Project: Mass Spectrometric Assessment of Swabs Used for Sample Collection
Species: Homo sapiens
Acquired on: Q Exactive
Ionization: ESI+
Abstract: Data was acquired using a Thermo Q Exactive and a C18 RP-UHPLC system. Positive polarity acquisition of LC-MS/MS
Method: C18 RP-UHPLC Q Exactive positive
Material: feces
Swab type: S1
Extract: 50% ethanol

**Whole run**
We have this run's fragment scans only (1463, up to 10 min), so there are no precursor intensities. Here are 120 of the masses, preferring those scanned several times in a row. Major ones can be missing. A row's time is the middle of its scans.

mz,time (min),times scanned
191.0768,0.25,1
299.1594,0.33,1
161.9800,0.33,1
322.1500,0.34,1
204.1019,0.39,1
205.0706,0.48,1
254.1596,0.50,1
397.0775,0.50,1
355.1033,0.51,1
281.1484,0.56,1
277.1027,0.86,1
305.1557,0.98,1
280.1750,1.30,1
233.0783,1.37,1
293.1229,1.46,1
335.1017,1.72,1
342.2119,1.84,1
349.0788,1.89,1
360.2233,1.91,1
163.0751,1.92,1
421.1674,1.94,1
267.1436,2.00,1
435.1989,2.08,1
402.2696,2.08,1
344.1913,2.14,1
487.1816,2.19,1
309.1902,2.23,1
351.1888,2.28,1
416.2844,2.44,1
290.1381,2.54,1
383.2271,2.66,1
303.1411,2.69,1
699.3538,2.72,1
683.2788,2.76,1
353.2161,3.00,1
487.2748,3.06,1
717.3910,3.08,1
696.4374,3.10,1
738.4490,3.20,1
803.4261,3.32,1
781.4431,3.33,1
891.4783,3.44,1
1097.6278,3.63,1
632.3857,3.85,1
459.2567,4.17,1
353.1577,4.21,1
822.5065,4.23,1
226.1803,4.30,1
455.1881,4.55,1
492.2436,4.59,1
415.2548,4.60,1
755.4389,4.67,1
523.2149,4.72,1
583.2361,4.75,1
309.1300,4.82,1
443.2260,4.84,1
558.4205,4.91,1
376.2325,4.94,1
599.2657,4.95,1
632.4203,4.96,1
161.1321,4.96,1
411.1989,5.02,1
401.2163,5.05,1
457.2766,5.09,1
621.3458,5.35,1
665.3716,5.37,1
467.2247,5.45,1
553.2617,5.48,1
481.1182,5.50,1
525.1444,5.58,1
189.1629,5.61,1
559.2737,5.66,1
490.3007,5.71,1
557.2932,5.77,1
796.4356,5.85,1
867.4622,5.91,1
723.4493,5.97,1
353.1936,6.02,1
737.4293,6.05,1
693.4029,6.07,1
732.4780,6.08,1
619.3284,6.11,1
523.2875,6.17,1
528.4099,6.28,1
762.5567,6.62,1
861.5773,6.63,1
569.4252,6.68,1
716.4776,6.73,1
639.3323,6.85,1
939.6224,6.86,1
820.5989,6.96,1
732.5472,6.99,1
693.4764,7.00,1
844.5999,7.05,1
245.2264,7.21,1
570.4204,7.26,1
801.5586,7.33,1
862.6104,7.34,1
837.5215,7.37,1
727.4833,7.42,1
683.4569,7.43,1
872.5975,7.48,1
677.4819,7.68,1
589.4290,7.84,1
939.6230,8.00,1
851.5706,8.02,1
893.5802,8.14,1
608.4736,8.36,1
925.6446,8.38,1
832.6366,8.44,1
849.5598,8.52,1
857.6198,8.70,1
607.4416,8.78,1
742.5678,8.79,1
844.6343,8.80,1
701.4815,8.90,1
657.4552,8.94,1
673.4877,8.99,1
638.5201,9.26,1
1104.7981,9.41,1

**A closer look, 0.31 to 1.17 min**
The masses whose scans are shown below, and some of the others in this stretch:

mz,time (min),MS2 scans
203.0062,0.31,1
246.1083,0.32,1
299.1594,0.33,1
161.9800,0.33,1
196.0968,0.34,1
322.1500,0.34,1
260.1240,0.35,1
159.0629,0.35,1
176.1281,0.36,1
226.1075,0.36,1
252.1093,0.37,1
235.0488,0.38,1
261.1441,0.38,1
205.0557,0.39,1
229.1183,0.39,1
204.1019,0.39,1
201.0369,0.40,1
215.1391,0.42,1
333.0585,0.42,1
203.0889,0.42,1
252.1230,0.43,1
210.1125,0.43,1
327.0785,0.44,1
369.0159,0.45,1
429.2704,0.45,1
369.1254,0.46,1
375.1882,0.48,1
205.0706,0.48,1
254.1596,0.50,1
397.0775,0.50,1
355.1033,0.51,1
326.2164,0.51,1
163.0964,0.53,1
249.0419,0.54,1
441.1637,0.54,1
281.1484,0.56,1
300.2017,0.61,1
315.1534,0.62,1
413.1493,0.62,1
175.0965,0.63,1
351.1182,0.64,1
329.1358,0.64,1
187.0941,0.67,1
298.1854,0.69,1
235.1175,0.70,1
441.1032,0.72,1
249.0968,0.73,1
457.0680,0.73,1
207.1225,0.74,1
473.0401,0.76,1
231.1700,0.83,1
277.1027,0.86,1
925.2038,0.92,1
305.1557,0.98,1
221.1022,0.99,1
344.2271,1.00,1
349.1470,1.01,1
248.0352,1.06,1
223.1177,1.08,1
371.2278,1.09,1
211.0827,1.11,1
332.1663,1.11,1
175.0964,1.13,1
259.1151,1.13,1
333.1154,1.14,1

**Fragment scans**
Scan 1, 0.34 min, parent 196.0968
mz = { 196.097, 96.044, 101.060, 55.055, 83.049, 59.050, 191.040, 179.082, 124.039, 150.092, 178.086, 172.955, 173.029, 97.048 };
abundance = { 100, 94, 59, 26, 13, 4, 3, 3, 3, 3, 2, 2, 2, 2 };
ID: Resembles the [M+H-H2O]+ spectrum of 3-hydroxypentanoyl 5-aminovaleric acid (CCC(O)CC(=O)NCCCCC(=O)O, m/z 200.1281); the precursor differs by -H4. That gives C10H14NO3+. Treat the relationship as a lead only.
Peaks:
- 196.097 = precursor
- 178.086 = C10H12NO2+ (loss of H2O)
- 101.060 = C5H9O2+ (loss of C5H5NO)
- 96.044 = C5H6NO+ (loss of C5H8O2)
- 83.049 = C5H7O+ (loss of C5H7NO2)
- 55.055 = C4H7+ (loss of C6H7NO3)

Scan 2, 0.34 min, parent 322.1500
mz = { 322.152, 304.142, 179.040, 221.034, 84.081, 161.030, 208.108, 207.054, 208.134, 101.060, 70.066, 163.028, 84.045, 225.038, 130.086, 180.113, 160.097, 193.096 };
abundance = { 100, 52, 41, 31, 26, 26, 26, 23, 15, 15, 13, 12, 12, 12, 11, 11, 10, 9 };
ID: Ion formula C13H24NO8+; adduct and structure open. A better scan would help confirm this.

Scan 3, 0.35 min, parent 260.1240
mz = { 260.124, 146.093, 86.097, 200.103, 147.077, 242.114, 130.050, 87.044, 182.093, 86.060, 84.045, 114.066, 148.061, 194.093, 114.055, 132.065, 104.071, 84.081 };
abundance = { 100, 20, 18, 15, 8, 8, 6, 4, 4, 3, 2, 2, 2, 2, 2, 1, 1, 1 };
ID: Ion formula C10H18N3O5+; adduct and structure open.
Peaks:
- 260.124 = precursor
- 242.114 = C10H16N3O4+ (loss of H2O)
- 200.103 = C8H14N3O3+ (loss of C2H4O2)
- 194.093 = C9H12N3O2+
- 182.093 = C8H12N3O2+ (loss of C2H6O3)
- 148.061 = C5H10NO4+ (loss of C5H8N2O)
- 147.077 = C5H11N2O3+ (loss of C5H7NO2)
- 146.093 = C5H12N3O2+ (loss of C5H6O3)
- 132.065 = C5H10NO3+ (loss of C5H8N2O2)
- 130.050 = C5H8NO3+ (loss of C5H10N2O2)
- 114.066 = C4H8N3O+ (loss of C6H10O4)
- 114.055 = C5H8NO2+ (loss of C5H10N2O3)
- 104.071 = C4H10NO2+ (loss of C6H8N2O3)
- 87.044 = C4H7O2+ (loss of C6H11N3O3)
- 86.097 = C5H12N+ (loss of C5H6N2O5)
- 86.060 = C4H8NO+ (loss of C6H10N2O4)
- 84.081 = C5H10N+ (loss of C5H8N2O5)
- 84.045 = C4H6NO+ (loss of C6H12N2O4)

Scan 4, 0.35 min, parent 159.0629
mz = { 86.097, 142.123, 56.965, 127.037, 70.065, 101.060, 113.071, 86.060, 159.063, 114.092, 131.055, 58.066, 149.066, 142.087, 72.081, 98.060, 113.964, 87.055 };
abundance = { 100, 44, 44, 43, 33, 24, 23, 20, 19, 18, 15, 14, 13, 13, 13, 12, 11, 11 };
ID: Precursor loses CH4O to 127.037. Low-mass fragments fit 113.071 C5H9N2O+, 87.055 C3H7N2O+, 86.060 C4H8NO+. Formula: undetermined. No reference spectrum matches.

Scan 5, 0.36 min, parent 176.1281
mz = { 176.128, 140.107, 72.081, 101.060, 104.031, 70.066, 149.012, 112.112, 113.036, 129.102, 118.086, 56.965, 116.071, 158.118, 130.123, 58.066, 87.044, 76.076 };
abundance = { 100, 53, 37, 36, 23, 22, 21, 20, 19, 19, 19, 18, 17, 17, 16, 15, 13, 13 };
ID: Likely formula C8H17NO3 ([M+H]+, ion C8H18NO3+).
Peaks:
- 176.128 = precursor
- 158.118 = C8H16NO2+ (loss of H2O)
- 140.107 = C8H14NO+ (loss of 2 H2O)
- 130.123 = C7H16NO+ (loss of CH2O2)
- 118.086 = C5H12NO2+ (loss of C3H6O)
- 116.071 = C5H10NO2+ (loss of C3H8O)
- 112.112 = C7H14N+ (loss of CH2O2 + H2O)
- 101.060 = C5H9O2+ (loss of C3H9NO)
- 87.044 = C4H7O2+ (loss of C4H11NO)
- 76.076 = C3H10NO+ (loss of C5H8O2)
- 72.081 = C4H10N+ (loss of C4H8O3)
- 70.066 = C4H8N+ (loss of C4H10O3)
- 58.066 = C3H8N+ (loss of C5H10O3)
Possible structures for C8H17NO3 [M+H]+ (probability):
- 5-(2-hydroxypropylamino)pentanoic acid, CC(O)CNCCCCC(=O)O: 29%
- none of these: 71%

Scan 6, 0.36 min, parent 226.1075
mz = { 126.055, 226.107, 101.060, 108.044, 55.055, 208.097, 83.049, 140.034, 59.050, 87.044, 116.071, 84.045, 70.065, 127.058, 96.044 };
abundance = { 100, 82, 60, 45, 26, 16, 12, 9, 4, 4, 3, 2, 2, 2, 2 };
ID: Likely formula C11H15NO4 ([M+H]+, ion C11H16NO4+).
Peaks:
- 226.107 = precursor
- 208.097 = C11H14NO3+ (loss of H2O)
- 140.034 = C6H6NO3+ (loss of C5H10O)
- 126.055 = C6H8NO2+ (loss of C5H8O2)
- 108.044 = C6H6NO+ (loss of C5H10O3)
- 101.060 = C5H9O2+ (loss of C6H7NO2)
- 87.044 = C4H7O2+ (loss of C7H9NO2)
- 83.049 = C5H7O+ (loss of C6H9NO3)
- 59.050 = C3H7O+ (loss of C8H9NO3)
- 55.055 = C4H7+ (loss of C7H9NO4)
Possible structures for C11H15NO4 [M+H]+ (probability):
- 5-(3-hydroxy-2-methyl-4-oxo-1-pyridinyl)pentanoic acid, Cc1c(O)c(=O)ccn1CCCCC(=O)O: 24%
- none of these: 76%

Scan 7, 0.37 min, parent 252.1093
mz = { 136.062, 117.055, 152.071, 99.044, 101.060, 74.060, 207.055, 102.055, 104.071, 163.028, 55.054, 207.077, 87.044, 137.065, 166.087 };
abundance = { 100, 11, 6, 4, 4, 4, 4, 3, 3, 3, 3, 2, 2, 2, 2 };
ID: Level 3: C10H13N5O3 | [M+H]+ | Deoxyadenosine or isomer | Nc1ncnc2c1ncn2C1CC(O)C(CO)O1. (Purine nucleosides).
Peaks:
- 136.062 = C5H6N5+ (loss of C5H8O3)
- 117.055 = C5H9O3+ (loss of C5H5N5)
- 99.044 = C5H7O2+ (loss of C5H7N5O)

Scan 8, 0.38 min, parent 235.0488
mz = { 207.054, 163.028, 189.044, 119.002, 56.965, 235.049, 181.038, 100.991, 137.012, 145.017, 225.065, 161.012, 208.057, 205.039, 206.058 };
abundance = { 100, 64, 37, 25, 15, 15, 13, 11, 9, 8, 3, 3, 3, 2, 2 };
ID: Reads as metal adduct ion.

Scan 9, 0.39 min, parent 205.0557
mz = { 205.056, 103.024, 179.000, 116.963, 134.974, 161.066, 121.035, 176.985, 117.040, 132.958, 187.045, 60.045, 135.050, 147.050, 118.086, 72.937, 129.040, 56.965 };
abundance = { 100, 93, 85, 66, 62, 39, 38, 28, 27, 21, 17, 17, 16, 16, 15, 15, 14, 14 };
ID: Precursor loses H2O to 187.045, CO2 to 161.066. Formula: undetermined. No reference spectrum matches.

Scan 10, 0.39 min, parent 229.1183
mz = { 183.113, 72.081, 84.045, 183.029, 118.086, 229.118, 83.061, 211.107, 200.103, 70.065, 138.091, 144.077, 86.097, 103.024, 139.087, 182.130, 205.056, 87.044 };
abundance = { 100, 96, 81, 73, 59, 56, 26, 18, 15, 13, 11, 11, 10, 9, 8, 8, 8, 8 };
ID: Ion formula C10H17N2O4+; adduct and structure open. Class: Carboxylic acids and derivatives.
Peaks:
- 229.118 = precursor
- 211.107 = C10H15N2O3+ (loss of H2O)
- 183.113 = C9H15N2O2+ (loss of CH2O2)
- 139.087 = C7H11N2O+ (loss of C3H6O3)
- 138.091 = C8H12NO+ (loss of C2H5NO3)
- 118.086 = C5H12NO2+ (loss of C5H5NO2)
- 87.044 = C4H7O2+ (loss of C6H10N2O2)
- 86.097 = C5H12N+ (loss of C5H5NO4)
- 84.045 = C4H6NO+ (loss of C6H11NO3)
- 83.061 = C4H7N2+ (loss of C6H10O4)
- 72.081 = C4H10N+ (loss of C6H7NO4)
- 70.065 = C4H8N+ (loss of C6H9NO4)
Possible structures for C10H16N2O4 [M+H]+ (probability):
- Pyroglutamylvaline, CC(C)C(NC(=O)C1CCC(=O)N1)C(=O)O: 29%
- 3-(3,6-dioxo-5-propan-2-ylpiperazin-2-yl)propanoic acid, CC(C)C1NC(=O)C(CCC(=O)O)NC1=O: 7%
- none of these: 64%

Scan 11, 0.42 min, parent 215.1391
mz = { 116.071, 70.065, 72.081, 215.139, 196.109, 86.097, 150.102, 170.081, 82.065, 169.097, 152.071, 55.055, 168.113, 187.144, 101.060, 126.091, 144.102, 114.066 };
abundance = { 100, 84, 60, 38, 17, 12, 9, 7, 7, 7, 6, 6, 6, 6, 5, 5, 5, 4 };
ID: C10H18N2O3, [M+H]+: Valylproline or an isomer (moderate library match). CC(C)C(N)C(=O)N1CCCC1C(=O)O. Belongs to Carboxylic acids and derivatives.
Peaks:
- 215.139 = precursor
- 170.081 = C8H12NO3+ (loss of C2H7N)
- 152.071 = C8H10NO2+
- 116.071 = C5H10NO2+ (loss of C5H9NO)
- 86.097 = C5H12N+ (loss of C5H7NO3)
- 72.081 = C4H10N+ (loss of C6H9NO3)
- 70.065 = C4H8N+ (loss of C6H11NO3)
- 55.055 = C4H7+ (loss of C6H12N2O3)

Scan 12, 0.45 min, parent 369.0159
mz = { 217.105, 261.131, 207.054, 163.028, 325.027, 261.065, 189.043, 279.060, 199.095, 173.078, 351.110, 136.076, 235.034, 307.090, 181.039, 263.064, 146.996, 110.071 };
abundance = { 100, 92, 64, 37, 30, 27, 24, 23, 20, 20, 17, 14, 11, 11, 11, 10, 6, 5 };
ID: Precursor loses CO2 to 325.027. Low-mass fragments fit 136.076 C8H10NO+, 110.071 C5H8N3+. Formula: undetermined. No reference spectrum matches.

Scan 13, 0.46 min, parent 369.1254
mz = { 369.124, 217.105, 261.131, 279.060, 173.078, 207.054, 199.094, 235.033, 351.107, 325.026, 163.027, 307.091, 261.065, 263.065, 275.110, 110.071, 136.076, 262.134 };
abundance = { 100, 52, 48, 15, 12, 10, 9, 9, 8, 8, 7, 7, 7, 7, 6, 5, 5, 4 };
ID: Low-mass fragments fit 136.076 C8H10NO+, 110.071 C5H8N3+. Formula: undetermined. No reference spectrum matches.

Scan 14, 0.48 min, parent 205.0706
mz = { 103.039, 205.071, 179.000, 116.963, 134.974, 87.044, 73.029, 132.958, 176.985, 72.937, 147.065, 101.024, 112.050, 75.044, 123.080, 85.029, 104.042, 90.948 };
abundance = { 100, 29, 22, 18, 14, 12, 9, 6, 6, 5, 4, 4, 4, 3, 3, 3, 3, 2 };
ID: Possibly a dimer of the ion at 103.039. Low-mass fragments fit 103.039 C4H7O3+, 87.044 C4H7O2+, 73.029 C3H5O2+. Ranked ion formulas (unconfirmed): C8H13O6+ 0.29. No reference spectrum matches.

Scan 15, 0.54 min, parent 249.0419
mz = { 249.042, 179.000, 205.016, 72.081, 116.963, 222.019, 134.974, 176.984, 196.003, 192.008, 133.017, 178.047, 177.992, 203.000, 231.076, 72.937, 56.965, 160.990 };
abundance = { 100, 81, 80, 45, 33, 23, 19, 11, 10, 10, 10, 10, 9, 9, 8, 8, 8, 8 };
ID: Precursor loses C2H6O to 203.000. Ranked ion formulas (unconfirmed): C12H10ClN2O2+ 0.59. If right, neutral C12H9ClN2O2, [M+H]+. Assuming C12H10ClN2O2+: fragments: 205.016 C10H6ClN2O+, 179.000 C8H4ClN2O+, 133.017 C4H6ClN2O+. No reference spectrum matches.

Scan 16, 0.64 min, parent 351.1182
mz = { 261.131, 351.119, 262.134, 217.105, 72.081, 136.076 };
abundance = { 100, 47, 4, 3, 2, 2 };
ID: Ion formula probably C16H19N2O7+. This ion alone may not settle the call. Some main peaks are unassigned, so the spectrum may be mixed.

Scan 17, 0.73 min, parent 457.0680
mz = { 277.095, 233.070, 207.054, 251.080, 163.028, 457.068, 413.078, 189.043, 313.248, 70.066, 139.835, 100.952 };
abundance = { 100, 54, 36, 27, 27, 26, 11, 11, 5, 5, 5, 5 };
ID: Precursor loses CO2 to 413.078. Low-mass fragments fit 70.066 C4H8N+. Formula: undetermined. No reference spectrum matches.

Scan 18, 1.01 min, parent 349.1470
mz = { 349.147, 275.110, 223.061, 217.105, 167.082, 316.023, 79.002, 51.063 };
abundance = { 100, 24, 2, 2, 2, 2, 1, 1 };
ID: Ranked ion formulas (unconfirmed): C13H26NaO9+ 0.13. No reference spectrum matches.

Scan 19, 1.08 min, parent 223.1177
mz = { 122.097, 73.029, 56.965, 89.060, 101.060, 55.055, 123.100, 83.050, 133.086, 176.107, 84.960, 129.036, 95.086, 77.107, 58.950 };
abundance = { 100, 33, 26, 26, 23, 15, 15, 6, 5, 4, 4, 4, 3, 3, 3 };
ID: Ion formula probably C9H19O6+.

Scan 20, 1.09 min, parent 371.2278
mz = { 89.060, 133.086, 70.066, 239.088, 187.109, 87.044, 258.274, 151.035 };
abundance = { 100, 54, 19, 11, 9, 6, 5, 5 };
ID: Low-mass fragments fit 89.060 C4H9O2+, 87.044 C4H7O2+, 70.066 C4H8N+. Formula: undetermined. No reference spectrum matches.

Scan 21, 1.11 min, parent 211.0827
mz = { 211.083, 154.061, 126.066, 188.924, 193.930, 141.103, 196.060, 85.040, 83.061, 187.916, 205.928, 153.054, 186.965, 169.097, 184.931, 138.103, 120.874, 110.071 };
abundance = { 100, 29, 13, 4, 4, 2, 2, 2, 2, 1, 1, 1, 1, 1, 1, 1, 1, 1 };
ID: Likely 1,3,7-trimethyluric acid, Cn1c(=O)c2c(nc(O)n2C)n(C)c1=O (C8H10N4O3, [M+H]+). Class: Imidazopyrimidines.
Peaks:
- 211.083 = precursor
- 154.061 = C6H8N3O2+ (loss of C2H3NO)
- 126.066 = C5H8N3O+ (loss of C3H3NO2)
- 85.040 = C3H5N2O+ (loss of C5H6N2O2)
- 83.061 = C4H7N2+ (loss of C4H4N2O3)
Possible structures for C8H10N4O3 [M+H]+ (probability):
- 1,3,7-trimethyluric acid, Cn1c(=O)c2c(nc(O)n2C)n(C)c1=O: 81%
- 1,7,9-trimethyl-3H-purine-2,6,8-trione, Cn1c(=O)[nH]c2c(c1=O)n(C)c(=O)n2C: 4%
- none of these: 15%

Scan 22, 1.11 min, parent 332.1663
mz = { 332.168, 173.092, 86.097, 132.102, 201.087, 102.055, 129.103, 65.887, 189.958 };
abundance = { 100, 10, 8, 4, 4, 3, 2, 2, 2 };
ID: Ion formula probably C13H27NNaO7+. This ion alone may not settle the call.

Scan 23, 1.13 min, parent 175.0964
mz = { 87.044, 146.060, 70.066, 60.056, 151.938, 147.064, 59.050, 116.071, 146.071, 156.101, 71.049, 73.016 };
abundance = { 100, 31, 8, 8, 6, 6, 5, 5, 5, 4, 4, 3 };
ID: Likely formula C8H14O4 ([M+H]+, ion C8H15O4+).
Peaks:
- 87.044 = C4H7O2+ (loss of C4H8O2)
- 59.050 = C3H7O+ (loss of C5H8O3)
Possible structures for C8H14O4 [M+H]+ (probability):
- Fructone, CCOC(=O)CC1(C)OCCO1: 24%
- propyl 1,4-dioxane-2-carboxylate, CCCOC(=O)C1COCCO1: 5%
- none of these: 71%

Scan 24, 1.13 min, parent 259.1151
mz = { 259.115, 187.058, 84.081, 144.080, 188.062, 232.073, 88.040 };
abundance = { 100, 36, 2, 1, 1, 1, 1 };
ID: Ion formula probably C10H20NaO6+. This ion alone may not settle the call.
Peaks:
- 259.115 = precursor
- 187.058 = C6H12NaO5+ (loss of C4H8O)

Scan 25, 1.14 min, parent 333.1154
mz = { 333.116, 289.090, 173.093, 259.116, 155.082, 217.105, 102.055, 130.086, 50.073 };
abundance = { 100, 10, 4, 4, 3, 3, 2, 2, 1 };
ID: Ion formula probably C12H22NaO9+. A better scan would help confirm this.
Peaks:
- 333.116 = precursor
- 289.090 = C10H18NaO8+ (loss of C2H4O)
- 259.116 = C10H20NaO6+ (loss of C2H2O3)
- 217.105 = C8H18NaO5+ (loss of C4H4O4)

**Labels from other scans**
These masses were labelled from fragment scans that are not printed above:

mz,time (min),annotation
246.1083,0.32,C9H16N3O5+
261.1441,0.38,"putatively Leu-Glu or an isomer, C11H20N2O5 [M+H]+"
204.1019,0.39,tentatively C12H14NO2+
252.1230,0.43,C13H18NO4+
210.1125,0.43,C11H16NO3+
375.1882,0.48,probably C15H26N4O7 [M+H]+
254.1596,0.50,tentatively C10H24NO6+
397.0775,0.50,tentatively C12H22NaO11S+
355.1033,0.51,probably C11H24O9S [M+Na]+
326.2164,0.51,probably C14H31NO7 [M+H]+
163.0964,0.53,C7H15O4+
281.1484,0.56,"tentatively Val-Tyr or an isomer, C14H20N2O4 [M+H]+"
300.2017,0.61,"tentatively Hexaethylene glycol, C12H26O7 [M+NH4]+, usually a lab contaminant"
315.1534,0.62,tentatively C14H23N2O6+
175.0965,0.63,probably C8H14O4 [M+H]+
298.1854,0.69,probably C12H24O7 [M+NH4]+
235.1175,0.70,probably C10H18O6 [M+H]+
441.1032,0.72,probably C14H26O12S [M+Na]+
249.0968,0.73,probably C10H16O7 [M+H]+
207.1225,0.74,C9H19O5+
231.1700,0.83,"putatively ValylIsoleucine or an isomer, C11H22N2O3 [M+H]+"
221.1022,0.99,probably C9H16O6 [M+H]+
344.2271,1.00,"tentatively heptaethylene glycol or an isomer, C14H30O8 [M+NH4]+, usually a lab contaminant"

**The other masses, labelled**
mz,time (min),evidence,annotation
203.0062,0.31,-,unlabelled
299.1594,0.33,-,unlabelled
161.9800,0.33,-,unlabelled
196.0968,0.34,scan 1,C10H14NO3+
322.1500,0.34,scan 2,probably C13H24NO8+
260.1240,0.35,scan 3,C10H18N3O5+
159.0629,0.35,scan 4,unlabelled
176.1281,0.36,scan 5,probably C8H17NO3 [M+H]+
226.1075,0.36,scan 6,probably C11H15NO4 [M+H]+
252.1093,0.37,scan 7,"tentatively Deoxyadenosine or an isomer, C10H13N5O3 [M+H]+"
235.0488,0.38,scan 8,probably a metal adduct ion
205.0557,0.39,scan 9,unlabelled
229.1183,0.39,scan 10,C10H17N2O4+
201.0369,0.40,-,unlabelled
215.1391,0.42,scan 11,"tentatively Valylproline or an isomer, C10H18N2O3 [M+H]+"
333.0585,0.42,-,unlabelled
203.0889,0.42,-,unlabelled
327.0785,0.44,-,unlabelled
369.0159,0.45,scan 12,unlabelled
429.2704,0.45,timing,probably [2M+H]+ of the molecule that gives 215.1391 (tentatively Valylproline or an isomer)
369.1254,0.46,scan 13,unlabelled
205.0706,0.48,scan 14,unlabelled
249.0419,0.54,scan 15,unlabelled
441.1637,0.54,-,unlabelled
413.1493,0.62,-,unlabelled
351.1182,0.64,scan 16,tentatively C16H19N2O7+ (the spectrum may be mixed)
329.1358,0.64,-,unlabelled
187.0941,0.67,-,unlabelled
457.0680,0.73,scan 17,unlabelled
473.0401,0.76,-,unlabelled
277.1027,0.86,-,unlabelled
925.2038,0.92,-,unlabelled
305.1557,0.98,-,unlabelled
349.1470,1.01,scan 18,unlabelled
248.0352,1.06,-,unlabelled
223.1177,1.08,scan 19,tentatively C9H19O6+
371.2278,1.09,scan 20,unlabelled
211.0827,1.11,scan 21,"likely 1,3,7-trimethyluric acid, C8H10N4O3 [M+H]+"
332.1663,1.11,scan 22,tentatively C13H27NNaO7+
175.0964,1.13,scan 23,probably C8H14O4 [M+H]+
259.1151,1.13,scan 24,tentatively C10H20NaO6+
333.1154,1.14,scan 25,tentatively C12H22NaO9+

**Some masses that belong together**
- At 0.42 min, 2 masses probably come from one molecule, tentatively Valylproline or an isomer (C10H18N2O3): 215.1391 [M+H]+ and 429.2704 [2M+H]+.